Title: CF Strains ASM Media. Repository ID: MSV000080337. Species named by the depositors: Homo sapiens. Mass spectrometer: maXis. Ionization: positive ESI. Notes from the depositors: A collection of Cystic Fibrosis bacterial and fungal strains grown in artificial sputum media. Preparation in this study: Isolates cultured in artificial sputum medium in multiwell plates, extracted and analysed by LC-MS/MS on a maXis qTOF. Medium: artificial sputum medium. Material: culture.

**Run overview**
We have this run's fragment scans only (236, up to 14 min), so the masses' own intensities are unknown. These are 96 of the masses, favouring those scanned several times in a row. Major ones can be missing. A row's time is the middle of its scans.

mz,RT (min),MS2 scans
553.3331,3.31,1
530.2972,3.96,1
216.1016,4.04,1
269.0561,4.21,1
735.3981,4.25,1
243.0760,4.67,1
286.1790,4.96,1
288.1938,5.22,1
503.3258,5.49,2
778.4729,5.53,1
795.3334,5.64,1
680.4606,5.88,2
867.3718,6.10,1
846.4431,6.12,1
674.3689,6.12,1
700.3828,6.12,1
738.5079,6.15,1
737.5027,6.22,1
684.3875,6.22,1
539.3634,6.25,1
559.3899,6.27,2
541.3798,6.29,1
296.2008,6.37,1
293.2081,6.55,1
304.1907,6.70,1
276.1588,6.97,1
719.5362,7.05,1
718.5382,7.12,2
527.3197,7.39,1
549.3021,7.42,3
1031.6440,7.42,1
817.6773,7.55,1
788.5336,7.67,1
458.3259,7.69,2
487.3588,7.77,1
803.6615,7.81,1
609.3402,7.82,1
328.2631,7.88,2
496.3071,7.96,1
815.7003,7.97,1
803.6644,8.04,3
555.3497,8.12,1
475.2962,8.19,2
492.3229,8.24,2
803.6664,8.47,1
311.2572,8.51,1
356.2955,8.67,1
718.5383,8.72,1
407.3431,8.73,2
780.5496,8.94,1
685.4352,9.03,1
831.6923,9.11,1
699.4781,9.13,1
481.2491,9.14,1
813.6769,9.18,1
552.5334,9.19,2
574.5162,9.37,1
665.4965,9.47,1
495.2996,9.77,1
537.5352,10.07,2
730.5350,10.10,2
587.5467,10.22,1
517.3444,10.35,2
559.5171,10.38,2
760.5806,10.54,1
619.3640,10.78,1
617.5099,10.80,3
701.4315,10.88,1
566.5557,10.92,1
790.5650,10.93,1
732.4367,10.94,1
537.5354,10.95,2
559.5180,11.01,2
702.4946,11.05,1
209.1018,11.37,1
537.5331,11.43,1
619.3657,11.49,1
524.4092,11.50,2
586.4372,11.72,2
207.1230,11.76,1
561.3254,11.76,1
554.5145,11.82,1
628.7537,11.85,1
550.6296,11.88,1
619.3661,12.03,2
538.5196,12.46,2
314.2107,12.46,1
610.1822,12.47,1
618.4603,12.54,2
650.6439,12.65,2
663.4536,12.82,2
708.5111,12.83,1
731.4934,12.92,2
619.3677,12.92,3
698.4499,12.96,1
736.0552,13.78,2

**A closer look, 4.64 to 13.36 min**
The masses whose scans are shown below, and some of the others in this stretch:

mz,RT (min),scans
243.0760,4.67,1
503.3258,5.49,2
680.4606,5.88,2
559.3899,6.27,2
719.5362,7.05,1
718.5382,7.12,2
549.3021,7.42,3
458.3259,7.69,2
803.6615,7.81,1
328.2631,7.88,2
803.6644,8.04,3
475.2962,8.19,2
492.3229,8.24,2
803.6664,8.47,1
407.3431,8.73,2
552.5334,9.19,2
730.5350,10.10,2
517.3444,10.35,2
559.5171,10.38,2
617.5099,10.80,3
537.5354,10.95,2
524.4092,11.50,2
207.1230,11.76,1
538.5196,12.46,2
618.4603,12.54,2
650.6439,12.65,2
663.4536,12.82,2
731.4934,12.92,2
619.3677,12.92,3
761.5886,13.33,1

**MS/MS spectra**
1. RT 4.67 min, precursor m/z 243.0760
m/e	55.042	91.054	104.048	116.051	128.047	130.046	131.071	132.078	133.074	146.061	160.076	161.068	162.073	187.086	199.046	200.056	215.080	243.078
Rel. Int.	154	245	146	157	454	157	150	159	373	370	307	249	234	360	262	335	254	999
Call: Tentative composition C13H11N2O3+.

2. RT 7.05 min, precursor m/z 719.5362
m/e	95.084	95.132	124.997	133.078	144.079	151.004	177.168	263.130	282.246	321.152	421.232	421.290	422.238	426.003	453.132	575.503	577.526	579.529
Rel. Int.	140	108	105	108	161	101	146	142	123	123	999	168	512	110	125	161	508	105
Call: Tentative composition C39H77NO8P+. What was isolated is the M+1 isotope of that ion.

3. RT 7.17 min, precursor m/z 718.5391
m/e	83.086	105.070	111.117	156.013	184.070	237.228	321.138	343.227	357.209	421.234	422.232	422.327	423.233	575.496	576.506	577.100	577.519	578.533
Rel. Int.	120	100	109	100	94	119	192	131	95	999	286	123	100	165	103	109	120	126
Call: Tentative composition C39H77NO8P+. Confidence 0.84. Class: Glycerophospholipids.
Assigned peaks: m/z 83.086 C6H11+; m/z 105.070 C8H9+; m/z 111.117 C8H15+; m/z 421.234 C20H38O7P+; m/z 422.232 C19H37NO7P+; m/z 422.327 C25H44NO4+; m/z 577.519 C37H69O4+

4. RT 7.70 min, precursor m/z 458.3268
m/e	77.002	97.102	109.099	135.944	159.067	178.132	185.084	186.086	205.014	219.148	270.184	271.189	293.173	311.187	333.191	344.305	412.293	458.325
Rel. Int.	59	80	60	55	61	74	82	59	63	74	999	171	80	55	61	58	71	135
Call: Tentative composition C28H44NO4+. Confidence 0.55.
Assigned peaks: m/z 97.102 C7H13+; m/z 270.184 C18H24NO+; m/z 293.173 C17H25O4+; m/z 458.325 C28H44NO4+ (precursor)

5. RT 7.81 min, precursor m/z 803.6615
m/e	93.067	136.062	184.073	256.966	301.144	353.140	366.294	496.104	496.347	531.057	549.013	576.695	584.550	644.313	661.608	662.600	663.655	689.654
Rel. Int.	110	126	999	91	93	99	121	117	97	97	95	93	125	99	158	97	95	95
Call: A weak lead: SM 40:0;O4, C45H93N2O8P, [M+H-H2O]+. Confidence 0.58.
Assigned peaks: m/z 93.067 C2H9N2O2+; m/z 184.073 C5H15NO4P+

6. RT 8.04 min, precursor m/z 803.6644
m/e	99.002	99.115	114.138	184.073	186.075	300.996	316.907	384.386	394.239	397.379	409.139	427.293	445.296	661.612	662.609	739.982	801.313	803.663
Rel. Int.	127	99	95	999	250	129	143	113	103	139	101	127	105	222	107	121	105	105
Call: Tentative composition C45H92N2O7P+.
Assigned peaks: m/z 184.073 C5H15NO4P+; m/z 384.386 C24H50NO2+; m/z 397.379 C24H49N2O2+; m/z 662.609 C42H80NO4+; m/z 803.663 C45H92N2O7P+ (precursor)

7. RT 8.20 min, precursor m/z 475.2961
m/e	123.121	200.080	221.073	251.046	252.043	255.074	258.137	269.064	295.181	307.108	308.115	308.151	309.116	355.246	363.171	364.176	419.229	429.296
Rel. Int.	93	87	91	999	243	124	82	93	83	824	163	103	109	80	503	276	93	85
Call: Tentative composition C28H44O4P+. Confidence 0.61. Class: Organic phosphoric acids and derivatives.
Assigned peaks: m/z 251.046 C12H12O4P+; m/z 307.108 C16H20O4P+; m/z 363.171 C20H28O4P+
Possible structures for C28H43O4P [M+H]+ (probability): bis(4-tert-butylphenyl) 2-ethylhexyl phosphate, CCCCC(CC)COP(=O)(Oc1ccc(C(C)(C)C)cc1)Oc1ccc(C(C)(C)C)cc1 (0.14); CC(C)(C)CC(C)(C)c1ccc(OP(=O)(O)Oc2ccc(C(C)(C)CC(C)(C)C)cc2)cc1 (0.13); bis(2,4-ditert-butylphenyl) hydrogen phosphate, CC(C)(C)c1ccc(OP(=O)(O)Oc2ccc(C(C)(C)C)cc2C(C)(C)C)c(C(C)(C)C)c1 (0.04); something else (0.69)

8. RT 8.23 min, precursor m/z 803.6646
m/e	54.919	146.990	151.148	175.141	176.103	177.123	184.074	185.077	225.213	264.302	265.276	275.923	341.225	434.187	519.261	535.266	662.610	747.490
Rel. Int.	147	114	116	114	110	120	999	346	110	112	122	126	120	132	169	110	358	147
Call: Tentative composition C45H92N2O7P+.

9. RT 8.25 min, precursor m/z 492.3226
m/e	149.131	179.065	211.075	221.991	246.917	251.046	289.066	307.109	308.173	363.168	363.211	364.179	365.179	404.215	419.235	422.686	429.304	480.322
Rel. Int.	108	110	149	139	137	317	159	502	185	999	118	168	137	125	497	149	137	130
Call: Tentative composition C30H42N3O3+. Confidence 0.70.
Assigned peaks: m/z 211.075 C14H11O2+; m/z 307.109 C18H15N2O3+; m/z 308.173 C19H22N3O+; m/z 363.168 C22H23N2O3+; m/z 363.211 C28H27+; m/z 419.235 C26H31N2O3+ (C4H11N lost)

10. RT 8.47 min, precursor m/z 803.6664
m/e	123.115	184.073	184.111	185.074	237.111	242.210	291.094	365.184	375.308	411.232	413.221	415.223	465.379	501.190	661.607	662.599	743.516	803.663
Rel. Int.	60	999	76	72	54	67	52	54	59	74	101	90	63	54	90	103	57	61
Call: Likely formula C45H91N2O7P ([M+H]+, ion C45H92N2O7P+). Confidence 0.73.
Assigned peaks: m/z 184.073 C5H15NO4P+; m/z 237.111 C13H17O4+; m/z 242.210 C14H28NO2+; m/z 803.663 C45H92N2O7P+ (precursor)

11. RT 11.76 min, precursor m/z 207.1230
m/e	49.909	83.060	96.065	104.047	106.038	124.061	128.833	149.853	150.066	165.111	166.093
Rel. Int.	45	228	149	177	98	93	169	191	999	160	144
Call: Losses from the precursor: C2H2O to 165.111. Fragments with one fitting formula: 83.060 C4H7N2+.

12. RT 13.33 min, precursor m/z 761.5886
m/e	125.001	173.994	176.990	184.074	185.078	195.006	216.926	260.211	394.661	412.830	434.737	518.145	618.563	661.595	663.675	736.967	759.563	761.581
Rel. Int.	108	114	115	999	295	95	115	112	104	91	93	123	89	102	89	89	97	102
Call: Tentative composition C42H83NO8P+. What was isolated is the M+1 isotope of that ion. Confidence 0.54.

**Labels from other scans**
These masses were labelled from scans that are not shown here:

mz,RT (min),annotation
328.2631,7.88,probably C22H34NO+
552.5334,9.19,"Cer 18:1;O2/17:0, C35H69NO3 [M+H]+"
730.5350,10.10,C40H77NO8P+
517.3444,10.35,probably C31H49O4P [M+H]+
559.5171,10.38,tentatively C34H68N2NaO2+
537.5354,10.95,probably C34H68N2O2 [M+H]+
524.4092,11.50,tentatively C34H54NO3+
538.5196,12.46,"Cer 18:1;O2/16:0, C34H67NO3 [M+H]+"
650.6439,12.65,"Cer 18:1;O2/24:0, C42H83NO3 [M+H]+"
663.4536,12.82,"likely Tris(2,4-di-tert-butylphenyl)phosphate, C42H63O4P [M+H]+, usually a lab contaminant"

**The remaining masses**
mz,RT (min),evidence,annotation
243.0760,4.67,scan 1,tentatively C13H11N2O3+
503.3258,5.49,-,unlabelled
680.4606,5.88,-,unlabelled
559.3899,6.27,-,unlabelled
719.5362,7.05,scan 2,perhaps an isotope peak of C39H77NO8P+
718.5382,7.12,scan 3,tentatively C39H77NO8P+
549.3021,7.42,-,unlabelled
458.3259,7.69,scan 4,tentatively C28H44NO4+
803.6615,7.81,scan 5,"tentatively SM 40:0;O4, C45H93N2O8P [M+H-H2O]+"
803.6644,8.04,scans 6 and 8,tentatively C45H92N2O7P+
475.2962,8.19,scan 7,tentatively C28H44O4P+
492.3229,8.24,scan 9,tentatively C30H42N3O3+
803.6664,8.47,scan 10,probably C45H91N2O7P [M+H]+
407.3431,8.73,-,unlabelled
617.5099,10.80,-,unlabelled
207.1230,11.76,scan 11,unlabelled
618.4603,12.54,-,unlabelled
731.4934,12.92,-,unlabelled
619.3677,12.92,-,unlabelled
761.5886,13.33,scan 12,perhaps an isotope peak of C42H83NO8P+